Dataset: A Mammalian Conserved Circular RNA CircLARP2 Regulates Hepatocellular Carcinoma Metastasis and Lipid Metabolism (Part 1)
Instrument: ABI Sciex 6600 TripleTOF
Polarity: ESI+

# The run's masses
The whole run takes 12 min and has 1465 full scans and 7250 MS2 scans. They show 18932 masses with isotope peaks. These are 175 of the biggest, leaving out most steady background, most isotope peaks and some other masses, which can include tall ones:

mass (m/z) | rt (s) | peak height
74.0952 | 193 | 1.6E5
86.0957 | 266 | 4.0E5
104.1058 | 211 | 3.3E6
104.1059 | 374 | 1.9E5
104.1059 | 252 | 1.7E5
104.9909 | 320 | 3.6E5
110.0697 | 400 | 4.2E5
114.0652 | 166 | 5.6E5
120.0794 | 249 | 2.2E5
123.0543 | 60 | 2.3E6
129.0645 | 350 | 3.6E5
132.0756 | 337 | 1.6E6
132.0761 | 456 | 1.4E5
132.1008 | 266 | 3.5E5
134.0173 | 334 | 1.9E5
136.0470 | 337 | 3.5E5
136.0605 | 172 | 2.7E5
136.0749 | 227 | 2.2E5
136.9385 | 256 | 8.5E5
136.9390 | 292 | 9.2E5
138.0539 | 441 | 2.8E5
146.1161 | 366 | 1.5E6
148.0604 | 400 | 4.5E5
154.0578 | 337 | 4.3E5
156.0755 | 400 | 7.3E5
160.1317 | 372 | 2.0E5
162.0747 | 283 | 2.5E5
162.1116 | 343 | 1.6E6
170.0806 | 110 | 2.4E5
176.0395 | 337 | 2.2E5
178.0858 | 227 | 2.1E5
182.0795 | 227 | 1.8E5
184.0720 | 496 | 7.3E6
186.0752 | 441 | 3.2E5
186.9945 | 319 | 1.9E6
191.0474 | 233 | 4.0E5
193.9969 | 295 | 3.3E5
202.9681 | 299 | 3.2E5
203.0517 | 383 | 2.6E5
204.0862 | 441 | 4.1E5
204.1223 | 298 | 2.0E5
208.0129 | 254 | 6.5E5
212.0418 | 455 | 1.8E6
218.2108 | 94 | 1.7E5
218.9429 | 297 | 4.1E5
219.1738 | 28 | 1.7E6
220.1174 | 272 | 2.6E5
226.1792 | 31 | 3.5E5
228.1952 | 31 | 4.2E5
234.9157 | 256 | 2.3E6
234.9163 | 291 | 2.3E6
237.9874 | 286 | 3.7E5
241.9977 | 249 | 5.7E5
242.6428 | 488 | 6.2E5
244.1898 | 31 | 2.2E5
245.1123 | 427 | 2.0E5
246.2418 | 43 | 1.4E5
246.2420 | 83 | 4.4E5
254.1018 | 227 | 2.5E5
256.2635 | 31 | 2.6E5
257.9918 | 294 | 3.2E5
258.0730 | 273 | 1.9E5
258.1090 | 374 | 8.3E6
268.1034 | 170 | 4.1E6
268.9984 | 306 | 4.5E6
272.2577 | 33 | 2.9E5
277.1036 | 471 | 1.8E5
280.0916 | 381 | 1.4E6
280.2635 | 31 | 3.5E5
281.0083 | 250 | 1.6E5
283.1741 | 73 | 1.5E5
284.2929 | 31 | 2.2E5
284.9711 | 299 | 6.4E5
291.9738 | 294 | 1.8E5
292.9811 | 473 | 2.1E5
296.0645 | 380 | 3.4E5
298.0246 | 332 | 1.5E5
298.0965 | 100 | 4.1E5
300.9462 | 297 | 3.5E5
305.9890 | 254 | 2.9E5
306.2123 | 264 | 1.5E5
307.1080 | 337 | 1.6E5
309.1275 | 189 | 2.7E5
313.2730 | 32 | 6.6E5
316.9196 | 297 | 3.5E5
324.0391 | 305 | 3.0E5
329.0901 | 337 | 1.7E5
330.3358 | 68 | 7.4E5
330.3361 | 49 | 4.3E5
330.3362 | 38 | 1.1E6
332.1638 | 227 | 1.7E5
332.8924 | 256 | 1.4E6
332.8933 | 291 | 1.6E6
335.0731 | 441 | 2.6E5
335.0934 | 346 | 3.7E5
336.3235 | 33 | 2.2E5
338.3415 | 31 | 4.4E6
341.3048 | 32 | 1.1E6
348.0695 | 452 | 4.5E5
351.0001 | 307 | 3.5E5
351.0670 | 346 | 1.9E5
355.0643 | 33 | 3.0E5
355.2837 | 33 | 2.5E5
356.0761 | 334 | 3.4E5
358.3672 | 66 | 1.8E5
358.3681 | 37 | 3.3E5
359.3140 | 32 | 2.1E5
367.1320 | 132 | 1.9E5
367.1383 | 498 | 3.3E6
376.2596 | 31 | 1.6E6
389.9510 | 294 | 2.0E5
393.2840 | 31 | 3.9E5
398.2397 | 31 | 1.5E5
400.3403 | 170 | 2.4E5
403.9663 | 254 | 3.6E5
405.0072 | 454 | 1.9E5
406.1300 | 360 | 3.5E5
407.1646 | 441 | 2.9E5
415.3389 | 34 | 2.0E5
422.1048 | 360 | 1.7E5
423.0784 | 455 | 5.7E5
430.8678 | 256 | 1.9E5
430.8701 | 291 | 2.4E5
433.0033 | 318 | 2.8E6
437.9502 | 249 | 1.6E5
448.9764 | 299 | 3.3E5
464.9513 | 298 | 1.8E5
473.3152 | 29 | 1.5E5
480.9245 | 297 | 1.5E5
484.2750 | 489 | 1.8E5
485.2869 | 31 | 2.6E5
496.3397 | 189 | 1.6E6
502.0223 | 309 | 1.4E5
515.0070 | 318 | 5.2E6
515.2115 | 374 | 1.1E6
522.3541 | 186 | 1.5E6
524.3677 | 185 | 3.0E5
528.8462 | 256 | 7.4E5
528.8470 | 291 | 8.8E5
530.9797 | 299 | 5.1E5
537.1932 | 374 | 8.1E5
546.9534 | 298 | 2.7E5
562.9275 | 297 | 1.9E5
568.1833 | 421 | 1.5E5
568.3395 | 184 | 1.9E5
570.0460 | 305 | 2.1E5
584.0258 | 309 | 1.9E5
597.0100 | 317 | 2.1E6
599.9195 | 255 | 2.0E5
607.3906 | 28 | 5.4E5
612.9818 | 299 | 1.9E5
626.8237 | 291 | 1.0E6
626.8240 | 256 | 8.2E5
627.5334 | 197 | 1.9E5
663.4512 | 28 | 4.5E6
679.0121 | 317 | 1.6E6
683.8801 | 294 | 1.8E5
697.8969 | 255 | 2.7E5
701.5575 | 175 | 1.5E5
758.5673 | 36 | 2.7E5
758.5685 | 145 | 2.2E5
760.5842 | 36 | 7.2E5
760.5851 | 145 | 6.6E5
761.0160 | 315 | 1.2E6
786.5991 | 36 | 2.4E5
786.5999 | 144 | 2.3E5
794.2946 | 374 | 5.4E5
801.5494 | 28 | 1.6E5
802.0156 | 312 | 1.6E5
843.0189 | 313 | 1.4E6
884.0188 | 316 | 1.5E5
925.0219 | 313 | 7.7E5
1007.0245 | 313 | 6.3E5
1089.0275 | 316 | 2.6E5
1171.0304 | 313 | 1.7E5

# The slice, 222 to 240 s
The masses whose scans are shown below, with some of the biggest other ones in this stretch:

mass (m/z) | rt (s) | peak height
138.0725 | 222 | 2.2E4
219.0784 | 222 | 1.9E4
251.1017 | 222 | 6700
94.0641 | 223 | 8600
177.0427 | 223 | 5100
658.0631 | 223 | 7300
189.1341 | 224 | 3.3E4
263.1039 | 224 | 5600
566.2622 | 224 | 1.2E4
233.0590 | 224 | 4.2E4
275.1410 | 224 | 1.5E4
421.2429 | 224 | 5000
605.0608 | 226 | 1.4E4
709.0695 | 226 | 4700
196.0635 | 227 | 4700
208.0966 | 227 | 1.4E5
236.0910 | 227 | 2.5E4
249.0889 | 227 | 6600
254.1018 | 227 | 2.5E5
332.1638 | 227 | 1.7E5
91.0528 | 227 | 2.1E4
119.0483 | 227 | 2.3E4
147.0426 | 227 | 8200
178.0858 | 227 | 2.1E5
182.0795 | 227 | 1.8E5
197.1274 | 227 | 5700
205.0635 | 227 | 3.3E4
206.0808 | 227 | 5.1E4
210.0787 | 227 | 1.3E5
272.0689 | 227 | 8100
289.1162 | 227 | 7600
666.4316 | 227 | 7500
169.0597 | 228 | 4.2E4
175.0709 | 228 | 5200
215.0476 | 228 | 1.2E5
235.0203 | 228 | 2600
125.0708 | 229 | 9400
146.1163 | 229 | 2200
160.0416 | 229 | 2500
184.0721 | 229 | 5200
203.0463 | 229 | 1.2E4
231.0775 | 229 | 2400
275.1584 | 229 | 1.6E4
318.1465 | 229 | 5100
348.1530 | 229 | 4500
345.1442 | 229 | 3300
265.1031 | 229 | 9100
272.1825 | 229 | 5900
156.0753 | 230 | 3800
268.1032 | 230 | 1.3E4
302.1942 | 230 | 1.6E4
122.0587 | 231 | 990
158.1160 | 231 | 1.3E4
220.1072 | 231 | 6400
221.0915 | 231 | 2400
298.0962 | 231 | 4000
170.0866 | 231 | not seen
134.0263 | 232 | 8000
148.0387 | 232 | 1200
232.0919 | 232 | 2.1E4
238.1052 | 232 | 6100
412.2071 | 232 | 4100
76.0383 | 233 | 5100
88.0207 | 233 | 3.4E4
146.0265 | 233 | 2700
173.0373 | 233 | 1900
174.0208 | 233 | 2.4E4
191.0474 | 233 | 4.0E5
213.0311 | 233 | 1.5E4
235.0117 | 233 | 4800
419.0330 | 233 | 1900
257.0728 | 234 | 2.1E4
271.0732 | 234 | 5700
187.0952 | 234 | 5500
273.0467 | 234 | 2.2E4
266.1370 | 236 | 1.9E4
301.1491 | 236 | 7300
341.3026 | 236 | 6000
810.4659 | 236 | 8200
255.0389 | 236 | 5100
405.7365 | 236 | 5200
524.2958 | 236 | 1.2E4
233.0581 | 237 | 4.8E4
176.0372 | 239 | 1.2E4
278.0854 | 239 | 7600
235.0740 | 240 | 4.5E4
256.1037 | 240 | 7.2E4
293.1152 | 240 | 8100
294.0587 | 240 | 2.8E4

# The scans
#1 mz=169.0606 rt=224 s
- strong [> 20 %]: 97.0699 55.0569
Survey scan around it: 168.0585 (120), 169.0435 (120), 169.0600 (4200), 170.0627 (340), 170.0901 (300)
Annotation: Best ion formula, uncertain: C7H9N2O3+. Possibly formed in the source.

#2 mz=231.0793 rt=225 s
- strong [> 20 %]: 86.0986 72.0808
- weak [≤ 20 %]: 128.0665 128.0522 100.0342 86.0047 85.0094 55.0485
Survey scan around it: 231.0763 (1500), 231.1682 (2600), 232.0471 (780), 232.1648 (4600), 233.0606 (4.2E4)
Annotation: Best ion formula, uncertain: C9H15N2O3S+. This ion alone may not settle the call. Estimated probability 0.53. The spectrum may be mixed.
Annotated peaks:
  72.0808 = C4H10N+
  85.0094 = C4H5S+
  86.0047 = C3H4NS+
  128.0522 = C6H10NS+

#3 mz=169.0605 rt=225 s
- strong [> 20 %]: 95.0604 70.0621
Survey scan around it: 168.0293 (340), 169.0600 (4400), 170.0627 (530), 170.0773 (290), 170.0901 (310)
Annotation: C7H9N2O3+; most likely C7H8N2O3 as [M+H]+. No structure assigned. This scan alone may not settle the call. Estimated probability 0.88.
Annotated peaks:
  95.0604 = C5H7N2+ (C2H2O3 lost)

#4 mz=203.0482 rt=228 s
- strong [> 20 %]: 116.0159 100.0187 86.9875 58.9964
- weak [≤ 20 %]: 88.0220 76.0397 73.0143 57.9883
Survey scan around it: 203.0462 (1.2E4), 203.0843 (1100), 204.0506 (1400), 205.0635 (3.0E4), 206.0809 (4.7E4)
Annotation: C7H11N2O3S+; most likely C7H10N2O3S as [M+H]+. No structure assigned. Estimated probability 0.73.
Chance of each structure for C7H10N2O3S [M+H]+:
  CC1=NC(C(=O)NCC(=O)O)CS1 (in silico): 0.19
  other: 0.81
Annotated peaks:
  76.0397 = C2H6NO2+
  88.0220 = C3H6NS+
  116.0159 = C4H6NOS+ (C3H5NO2 lost)

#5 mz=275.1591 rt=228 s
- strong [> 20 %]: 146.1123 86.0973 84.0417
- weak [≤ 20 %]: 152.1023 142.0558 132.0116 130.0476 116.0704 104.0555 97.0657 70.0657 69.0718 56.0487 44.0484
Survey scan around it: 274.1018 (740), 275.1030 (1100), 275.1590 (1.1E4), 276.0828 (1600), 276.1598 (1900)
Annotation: C12H23N2O5+; most likely C12H22N2O5 as [M+H]+. No structure assigned. Estimated probability 0.85. Likely class: Carboxylic acids and derivatives.
Annotated peaks:
  44.0484 = C2H6N+
  56.0487 = C3H6N+
  70.0657 = C4H8N+
  86.0973 = C5H12N+
  97.0657 = C6H9O+
  116.0704 = C5H10NO2+

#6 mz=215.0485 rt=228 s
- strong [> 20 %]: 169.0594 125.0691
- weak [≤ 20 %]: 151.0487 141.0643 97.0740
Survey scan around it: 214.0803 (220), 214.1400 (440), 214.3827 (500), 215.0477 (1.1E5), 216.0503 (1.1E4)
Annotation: Best ion formula, uncertain: C8H11N2O3S+. Some main peaks are unassigned, so the spectrum may be mixed.

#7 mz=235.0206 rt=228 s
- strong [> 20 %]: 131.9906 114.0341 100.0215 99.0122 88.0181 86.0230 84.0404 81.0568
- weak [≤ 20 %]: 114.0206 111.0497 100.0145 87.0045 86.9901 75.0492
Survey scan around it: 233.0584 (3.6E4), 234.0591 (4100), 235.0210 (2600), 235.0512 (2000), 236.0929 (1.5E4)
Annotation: Small ions: 86.0230 C3H4NO2+. The spectrum may be mixed.

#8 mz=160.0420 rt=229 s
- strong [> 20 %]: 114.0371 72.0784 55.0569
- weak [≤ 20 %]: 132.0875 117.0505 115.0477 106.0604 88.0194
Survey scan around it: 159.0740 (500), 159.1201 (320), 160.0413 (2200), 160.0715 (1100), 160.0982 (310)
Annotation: Best ion formula, uncertain: C6H10NO2S+. This scan alone may not settle the call. Some main peaks are unassigned, so the spectrum may be mixed.

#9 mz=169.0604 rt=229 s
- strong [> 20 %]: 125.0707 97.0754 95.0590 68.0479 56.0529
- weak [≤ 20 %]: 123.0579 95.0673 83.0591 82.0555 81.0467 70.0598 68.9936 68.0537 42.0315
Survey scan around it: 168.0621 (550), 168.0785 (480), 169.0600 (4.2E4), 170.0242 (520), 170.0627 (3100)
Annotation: Appears at about the same time as scan 6, which has this ion among its fragments, so it may be a piece formed before the scan. Without that clue: Best ion formula, uncertain: C7H9N2O3+. Possibly formed in the source. Estimated probability 0.79.
Annotated peaks:
  68.0479 = C4H6N+
  83.0591 = C4H7N2+ (C3H2O3 lost)
  95.0590 = C5H7N2+ (C2H2O3 lost)
  97.0754 = C5H9N2+ (C2O3 lost)
  125.0707 = C6H9N2O+ (CO2 lost)

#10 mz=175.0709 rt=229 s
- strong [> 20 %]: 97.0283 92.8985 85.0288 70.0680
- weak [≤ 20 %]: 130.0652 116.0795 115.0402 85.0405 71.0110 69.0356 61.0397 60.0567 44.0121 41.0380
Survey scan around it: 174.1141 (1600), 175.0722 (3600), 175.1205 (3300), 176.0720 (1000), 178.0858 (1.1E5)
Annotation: Small ions: 85.0405 C3H5N2O+, 85.0288 C4H5O2+, 41.0380 C3H5+. The spectrum may be mixed.

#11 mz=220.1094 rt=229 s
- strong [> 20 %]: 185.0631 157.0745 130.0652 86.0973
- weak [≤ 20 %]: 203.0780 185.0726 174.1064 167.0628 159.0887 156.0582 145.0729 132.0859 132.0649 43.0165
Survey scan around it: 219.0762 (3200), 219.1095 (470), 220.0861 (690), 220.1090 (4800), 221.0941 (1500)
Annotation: Best ion formula, uncertain: C11H14N3O2+. The call may need more than this one scan.

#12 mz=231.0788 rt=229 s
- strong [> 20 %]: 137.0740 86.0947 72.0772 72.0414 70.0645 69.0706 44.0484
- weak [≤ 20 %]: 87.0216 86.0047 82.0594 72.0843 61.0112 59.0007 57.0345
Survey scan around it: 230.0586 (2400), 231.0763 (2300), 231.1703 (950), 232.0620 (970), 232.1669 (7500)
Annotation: Best ion formula, uncertain: C9H15N2O3S+. This ion alone may not settle the call. Some main peaks are unassigned, so the spectrum may be mixed. The spectrum may be mixed.

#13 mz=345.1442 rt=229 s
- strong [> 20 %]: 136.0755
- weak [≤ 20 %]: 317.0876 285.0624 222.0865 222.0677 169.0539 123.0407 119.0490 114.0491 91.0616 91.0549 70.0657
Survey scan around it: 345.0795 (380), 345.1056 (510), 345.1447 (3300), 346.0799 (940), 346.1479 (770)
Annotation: [M+H]+ of C18H20N2O5; probably Tyr-Tyr, NC(Cc1ccc(O)cc1)C(=O)NC(Cc1ccc(O)cc1)C(=O)O or a near isomer. Estimated probability 0.82. Likely class: Carboxylic acids and derivatives.
Annotated peaks:
  70.0657 = C4H8N+
  91.0549 = C7H7+
  119.0490 = C8H7O+
  123.0407 = C2H7N2O4+
  136.0755 = C8H10NO+

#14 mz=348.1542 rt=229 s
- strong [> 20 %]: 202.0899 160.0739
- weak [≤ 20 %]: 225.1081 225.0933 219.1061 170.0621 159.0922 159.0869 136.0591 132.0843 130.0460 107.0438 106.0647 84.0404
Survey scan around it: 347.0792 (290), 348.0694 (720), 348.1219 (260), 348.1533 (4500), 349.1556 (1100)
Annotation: C17H22N3O5+; most likely C17H21N3O5 as [M+H]+. No structure assigned. Some main peaks are unassigned, so the spectrum may be mixed.

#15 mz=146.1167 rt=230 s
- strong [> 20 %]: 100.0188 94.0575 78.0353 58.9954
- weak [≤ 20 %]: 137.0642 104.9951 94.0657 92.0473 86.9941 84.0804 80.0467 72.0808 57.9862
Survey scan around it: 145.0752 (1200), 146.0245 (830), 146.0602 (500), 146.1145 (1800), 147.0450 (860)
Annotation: Ion formula C7H16NO2+; adduct and structure open. This scan alone may not settle the call. Some main peaks are unassigned, so the spectrum may be mixed. The spectrum may be mixed.

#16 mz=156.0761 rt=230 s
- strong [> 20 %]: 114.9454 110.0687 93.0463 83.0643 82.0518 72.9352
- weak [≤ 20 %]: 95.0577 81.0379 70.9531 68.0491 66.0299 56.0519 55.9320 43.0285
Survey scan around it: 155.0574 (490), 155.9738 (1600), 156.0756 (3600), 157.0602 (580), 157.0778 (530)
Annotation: Ion formula C6H10N3O2+; adduct and structure open. This scan alone may not settle the call. Some main peaks are unassigned, so the spectrum may be mixed.

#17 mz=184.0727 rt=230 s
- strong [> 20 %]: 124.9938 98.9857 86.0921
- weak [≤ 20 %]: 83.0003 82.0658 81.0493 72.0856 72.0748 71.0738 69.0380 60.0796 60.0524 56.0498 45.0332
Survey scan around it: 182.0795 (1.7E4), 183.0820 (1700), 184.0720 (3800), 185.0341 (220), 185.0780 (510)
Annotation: Ion formula C5H15NO4P+; adduct and structure open. Some main peaks are unassigned, so the spectrum may be mixed.

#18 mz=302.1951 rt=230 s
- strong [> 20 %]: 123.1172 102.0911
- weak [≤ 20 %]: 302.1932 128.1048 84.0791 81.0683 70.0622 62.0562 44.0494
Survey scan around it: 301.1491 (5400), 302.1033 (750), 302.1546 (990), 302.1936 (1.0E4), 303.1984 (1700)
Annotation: C15H28NO5+; most likely C15H27NO5 as [M+H]+. No structure assigned. This scan alone may not settle the call. Estimated probability 0.81.
Chance of each structure for C15H27NO5 [M+H]+:
  CC1(C)CC(O)CC(C)(C)N1CCOC(=O)CCC(=O)O: 0.21
  CC1(C)CC(OC(=O)CCC(=O)O)CC(C)(C)N1CCO: 0.15
  other: 0.64
Annotated peaks:
  44.0494 = C2H6N+
  81.0683 = C6H9+
  84.0791 = C5H10N+
  102.0911 = C5H12NO+
  123.1172 = C9H15+
  302.1932 = C15H28NO5+ precursor

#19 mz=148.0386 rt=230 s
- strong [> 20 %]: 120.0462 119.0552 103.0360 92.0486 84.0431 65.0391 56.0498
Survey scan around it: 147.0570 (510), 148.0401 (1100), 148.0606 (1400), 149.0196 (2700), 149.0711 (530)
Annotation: C8H6NO2+; most likely C8H5NO2 as [M+H]+. No structure assigned. The spectrum may be mixed.

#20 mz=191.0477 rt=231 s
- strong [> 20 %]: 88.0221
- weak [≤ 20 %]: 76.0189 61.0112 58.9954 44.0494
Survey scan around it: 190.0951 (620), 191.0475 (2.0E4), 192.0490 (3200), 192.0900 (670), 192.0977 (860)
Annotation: Ion formula C6H11N2O3S+; adduct and structure open. Estimated probability 1.00. Likely class: Carboxylic acids and derivatives.
Annotated peaks:
  44.0494 = C2H6N+
  58.9954 = C2H3S+
  61.0112 = C2H5S+
  88.0221 = C3H6NS+

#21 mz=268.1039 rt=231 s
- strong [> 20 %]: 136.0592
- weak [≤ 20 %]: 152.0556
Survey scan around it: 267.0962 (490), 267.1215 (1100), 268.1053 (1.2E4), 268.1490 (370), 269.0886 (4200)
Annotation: Level 3: C10H13N5O4 | [M+H]+ | Adenosine or isomer | Nc1ncnc2c1ncn2C1OC(CO)C(O)C1O.
Annotated peaks:
  136.0592 = C4H10NO4+

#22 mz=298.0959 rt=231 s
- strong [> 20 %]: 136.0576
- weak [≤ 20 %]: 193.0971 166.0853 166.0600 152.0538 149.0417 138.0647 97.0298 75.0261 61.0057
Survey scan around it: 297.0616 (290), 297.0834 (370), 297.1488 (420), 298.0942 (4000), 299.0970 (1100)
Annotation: [M+H]+ of C11H15N5O3S: 5'-methylthioadenosine, CSCC1OC(n2cnc3c(N)ncnc32)C(O)C1O, or an isomer much like it. Estimated probability 0.92. Likely class: 5'-deoxyribonucleosides.
Chance of each structure for C11H15N5O3S [M+H]+:
  5'-methylthioadenosine, CSCC1OC(n2cnc3c(N)ncnc32)C(O)C1O: 0.46
  other: 0.54
Annotated peaks:
  75.0261 = C3H7S+
  152.0538 = C8H10NS+
  166.0600 = C7H8N3O2+
  166.0853 = C9H12NO2+
  193.0971 = C10H13N2O2+

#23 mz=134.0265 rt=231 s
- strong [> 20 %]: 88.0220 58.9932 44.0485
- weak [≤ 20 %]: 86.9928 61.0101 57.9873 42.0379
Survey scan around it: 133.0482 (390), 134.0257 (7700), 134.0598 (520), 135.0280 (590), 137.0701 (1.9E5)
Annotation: [M+H]+, C4H7NO2S, S1CNC(C(=O)O)C1, Thiazolidine-4-carboxylic acid [level 2].
Annotated peaks:
  44.0485 = C2H6N+ (C2H2O2S lost)
  61.0101 = C2H5S+ (C2H3NO2 lost)
  88.0220 = C3H6NS+ (CH2O2 lost)

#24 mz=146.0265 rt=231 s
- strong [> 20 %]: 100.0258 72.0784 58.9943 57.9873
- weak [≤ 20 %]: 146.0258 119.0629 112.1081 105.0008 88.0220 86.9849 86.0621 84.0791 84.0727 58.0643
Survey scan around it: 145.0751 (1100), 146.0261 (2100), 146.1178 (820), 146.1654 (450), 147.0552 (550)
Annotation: Ion formula C5H8NO2S+; adduct and structure open. Estimated probability 0.94.
Annotated peaks:
  58.0643 = C3H8N+ (C2O2S lost)
  58.9943 = C2H3S+ (C3H5NO2 lost)
  88.0220 = C3H6NS+ (C2H2O2 lost)
  105.0008 = C3H5O2S+ (C2H3N lost)
  146.0258 = C5H8NO2S+ precursor

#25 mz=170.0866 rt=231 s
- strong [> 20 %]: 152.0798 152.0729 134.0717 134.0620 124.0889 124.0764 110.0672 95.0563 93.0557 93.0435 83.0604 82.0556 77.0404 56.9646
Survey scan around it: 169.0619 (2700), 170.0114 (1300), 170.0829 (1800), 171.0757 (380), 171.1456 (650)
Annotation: No annotation.

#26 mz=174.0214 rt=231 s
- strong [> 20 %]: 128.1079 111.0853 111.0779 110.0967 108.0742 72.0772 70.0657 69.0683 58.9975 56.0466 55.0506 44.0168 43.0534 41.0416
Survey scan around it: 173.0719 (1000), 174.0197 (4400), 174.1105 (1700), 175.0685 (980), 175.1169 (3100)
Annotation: Ion formula C6H8NO3S+; adduct and structure open. This ion alone may not settle the call. Some main peaks are unassigned, so the spectrum may be mixed.

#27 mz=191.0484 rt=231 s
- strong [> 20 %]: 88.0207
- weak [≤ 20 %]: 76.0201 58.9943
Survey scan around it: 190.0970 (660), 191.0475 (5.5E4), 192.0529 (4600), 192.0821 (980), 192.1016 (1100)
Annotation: Ion formula C6H11N2O3S+; adduct and structure open. Estimated probability 1.00.
Annotated peaks:
  58.9943 = C2H3S+
  76.0201 = C2H6NS+
  88.0207 = C3H6NS+

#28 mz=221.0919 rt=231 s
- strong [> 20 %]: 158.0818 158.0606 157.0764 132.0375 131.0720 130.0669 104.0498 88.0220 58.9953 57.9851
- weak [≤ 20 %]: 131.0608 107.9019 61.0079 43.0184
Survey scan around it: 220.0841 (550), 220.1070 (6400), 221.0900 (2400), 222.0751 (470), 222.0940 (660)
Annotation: Best ion formula, uncertain: C11H13N2O3+. The call may need more than this one scan. Some main peaks are unassigned, so the spectrum may be mixed.

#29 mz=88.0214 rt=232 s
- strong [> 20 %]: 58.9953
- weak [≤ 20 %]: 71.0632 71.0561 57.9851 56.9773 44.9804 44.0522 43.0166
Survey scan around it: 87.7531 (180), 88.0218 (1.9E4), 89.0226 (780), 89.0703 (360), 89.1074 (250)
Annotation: Appears at about the same time as scan 20, which has this ion among its fragments, so it may be a piece formed before the scan. From this scan alone: Ion formula C3H6NS+; adduct and structure open. Possibly formed in the source. Estimated probability 0.97.
Annotated peaks:
  44.9804 = CHS+ (C2H5N lost)
  58.9953 = C2H3S+ (CH3N lost)

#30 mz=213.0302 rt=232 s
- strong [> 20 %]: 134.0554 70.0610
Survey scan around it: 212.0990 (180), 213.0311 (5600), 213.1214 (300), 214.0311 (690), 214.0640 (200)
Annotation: Ion formula C6H10N2NaO3S+; adduct and structure open. This ion alone may not settle the call.

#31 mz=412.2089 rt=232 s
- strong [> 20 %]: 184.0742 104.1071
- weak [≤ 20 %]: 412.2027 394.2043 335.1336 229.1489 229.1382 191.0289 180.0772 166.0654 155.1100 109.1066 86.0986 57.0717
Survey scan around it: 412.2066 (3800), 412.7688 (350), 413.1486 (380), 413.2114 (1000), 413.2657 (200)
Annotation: C17H35NO8P+; most likely C17H34NO8P as [M+H]+. No structure assigned. Estimated probability 0.95. Likely class: Glycerophospholipids.
Annotated peaks:
  104.1071 = C5H14NO+
  166.0654 = C12H8N+
  180.0772 = C6H15NO3P+

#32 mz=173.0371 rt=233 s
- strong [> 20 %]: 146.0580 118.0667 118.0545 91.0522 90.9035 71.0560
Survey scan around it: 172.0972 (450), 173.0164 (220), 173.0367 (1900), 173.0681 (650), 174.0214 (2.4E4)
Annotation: Ion formula C6H9N2O2S+; adduct and structure open. This ion alone may not settle the call. Some main peaks are unassigned, so the spectrum may be mixed.

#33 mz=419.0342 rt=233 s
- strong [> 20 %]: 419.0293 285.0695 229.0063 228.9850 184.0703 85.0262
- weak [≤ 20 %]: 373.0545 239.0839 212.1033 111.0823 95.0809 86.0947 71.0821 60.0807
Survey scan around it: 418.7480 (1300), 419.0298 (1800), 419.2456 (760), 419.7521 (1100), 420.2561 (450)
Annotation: Small ions: 60.0807 C3H10N+.

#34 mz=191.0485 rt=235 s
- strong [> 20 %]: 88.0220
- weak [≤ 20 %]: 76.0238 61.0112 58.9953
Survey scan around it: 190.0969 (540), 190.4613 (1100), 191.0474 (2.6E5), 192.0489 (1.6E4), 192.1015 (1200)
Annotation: Ion formula C6H11N2O3S+; adduct and structure open. Estimated probability 1.00. Likely class: Carboxylic acids and derivatives.
Annotated peaks:
  58.9953 = C2H3S+
  61.0112 = C2H5S+
  88.0220 = C3H6NS+

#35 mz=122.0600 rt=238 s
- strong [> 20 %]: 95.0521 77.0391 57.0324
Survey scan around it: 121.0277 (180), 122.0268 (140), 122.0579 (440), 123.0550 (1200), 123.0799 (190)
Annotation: Ion formula C7H8NO+; adduct and structure open. Estimated probability 0.92.
Annotated peaks:
  57.0324 = C3H5O+ (C4H3N lost)
  77.0391 = C6H5+ (CH3NO lost)

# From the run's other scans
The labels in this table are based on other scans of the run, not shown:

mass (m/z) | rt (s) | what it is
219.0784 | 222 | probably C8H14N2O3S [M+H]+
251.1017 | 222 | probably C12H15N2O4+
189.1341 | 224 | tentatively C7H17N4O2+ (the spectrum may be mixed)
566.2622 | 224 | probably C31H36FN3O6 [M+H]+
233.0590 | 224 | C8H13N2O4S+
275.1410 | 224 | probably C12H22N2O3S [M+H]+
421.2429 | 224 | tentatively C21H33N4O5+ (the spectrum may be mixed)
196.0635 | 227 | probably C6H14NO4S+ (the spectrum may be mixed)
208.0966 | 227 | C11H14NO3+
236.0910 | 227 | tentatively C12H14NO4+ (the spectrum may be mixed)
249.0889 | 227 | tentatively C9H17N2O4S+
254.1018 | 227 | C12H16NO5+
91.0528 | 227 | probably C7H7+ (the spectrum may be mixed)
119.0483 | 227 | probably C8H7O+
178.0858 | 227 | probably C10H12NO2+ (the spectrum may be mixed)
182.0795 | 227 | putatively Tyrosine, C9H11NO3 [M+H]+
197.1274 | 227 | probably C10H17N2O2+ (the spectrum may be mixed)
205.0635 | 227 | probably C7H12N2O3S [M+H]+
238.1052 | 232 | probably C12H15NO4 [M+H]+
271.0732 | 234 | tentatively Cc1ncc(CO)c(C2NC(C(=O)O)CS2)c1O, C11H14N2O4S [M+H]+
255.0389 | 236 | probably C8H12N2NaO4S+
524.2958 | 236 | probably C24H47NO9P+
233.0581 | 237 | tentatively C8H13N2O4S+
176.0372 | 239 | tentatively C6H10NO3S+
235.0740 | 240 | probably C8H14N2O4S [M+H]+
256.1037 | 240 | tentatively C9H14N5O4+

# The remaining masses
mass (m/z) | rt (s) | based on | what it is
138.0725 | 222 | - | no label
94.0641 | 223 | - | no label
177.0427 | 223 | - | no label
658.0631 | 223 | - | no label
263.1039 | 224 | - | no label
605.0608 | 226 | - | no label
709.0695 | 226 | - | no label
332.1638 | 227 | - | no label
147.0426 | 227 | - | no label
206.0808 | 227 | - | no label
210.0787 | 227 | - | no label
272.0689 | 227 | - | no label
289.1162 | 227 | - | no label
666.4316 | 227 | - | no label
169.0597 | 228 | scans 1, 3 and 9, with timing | C7H9N2O3+, probably an in-source fragment of the molecule that gives 215.0476 (tentatively C8H11N2O3S+)
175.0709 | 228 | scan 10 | no label
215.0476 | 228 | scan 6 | tentatively C8H11N2O3S+ (the spectrum may be mixed)
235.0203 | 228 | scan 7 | no label
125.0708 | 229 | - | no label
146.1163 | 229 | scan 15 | probably C7H16NO2+ (the spectrum may be mixed)
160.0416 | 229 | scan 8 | tentatively C6H10NO2S+ (the spectrum may be mixed)
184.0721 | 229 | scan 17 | probably C5H15NO4P+ (the spectrum may be mixed)
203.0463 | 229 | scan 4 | probably C7H10N2O3S [M+H]+
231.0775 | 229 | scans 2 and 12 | tentatively C9H15N2O3S+ (the spectrum may be mixed)
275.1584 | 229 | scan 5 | probably C12H22N2O5 [M+H]+
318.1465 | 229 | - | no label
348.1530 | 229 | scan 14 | probably C17H21N3O5 [M+H]+ (the spectrum may be mixed)
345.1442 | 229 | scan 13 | likely Tyr-Tyr or an isomer, C18H20N2O5 [M+H]+
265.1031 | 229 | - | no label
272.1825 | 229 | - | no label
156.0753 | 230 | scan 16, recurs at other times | probably C6H10N3O2+ (the spectrum may be mixed) (perhaps background, or a peak's tail)
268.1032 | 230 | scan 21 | tentatively Adenosine or an isomer, C10H13N5O4 [M+H]+
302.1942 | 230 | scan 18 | probably C15H27NO5 [M+H]+
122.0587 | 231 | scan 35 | C7H8NO+
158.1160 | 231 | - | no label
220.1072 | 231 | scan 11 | tentatively C11H14N3O2+
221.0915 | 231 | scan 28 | tentatively C11H13N2O3+ (the spectrum may be mixed)
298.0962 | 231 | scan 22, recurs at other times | 5'-methylthioadenosine or an isomer, C11H15N5O3S [M+H]+ (perhaps background, or a peak's tail)
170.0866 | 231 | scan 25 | no label
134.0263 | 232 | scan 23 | putatively Thiazolidine-4-carboxylic acid, C4H7NO2S [M+H]+
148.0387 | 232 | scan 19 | probably C8H5NO2 [M+H]+ (the spectrum may be mixed)
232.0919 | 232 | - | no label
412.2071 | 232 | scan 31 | probably C17H34NO8P [M+H]+
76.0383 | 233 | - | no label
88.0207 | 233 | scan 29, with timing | C3H6NS+, probably an in-source fragment of the molecule that gives 191.0474 (C6H11N2O3S+)
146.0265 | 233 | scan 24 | C5H8NO2S+
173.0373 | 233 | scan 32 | probably C6H9N2O2S+ (the spectrum may be mixed)
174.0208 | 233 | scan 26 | probably C6H8NO3S+ (the spectrum may be mixed)
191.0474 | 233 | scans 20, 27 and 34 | C6H11N2O3S+
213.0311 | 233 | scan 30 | probably C6H10N2NaO3S+
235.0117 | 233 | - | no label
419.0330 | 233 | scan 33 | no label
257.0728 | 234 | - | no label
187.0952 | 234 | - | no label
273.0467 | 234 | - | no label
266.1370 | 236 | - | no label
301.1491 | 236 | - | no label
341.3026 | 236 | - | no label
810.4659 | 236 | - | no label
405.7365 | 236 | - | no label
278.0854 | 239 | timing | probably [M+Na]+ of the molecule that gives 256.1037 (tentatively C9H13N5O4)
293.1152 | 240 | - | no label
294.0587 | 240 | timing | probably [M+K]+ of the molecule that gives 256.1037 (tentatively C9H13N5O4)

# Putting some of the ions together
- At 240 s, 3 masses probably come from one molecule, C9H13N5O4: 256.1037 [M+H]+, 278.0854 [M+Na]+ and 294.0587 [M+K]+.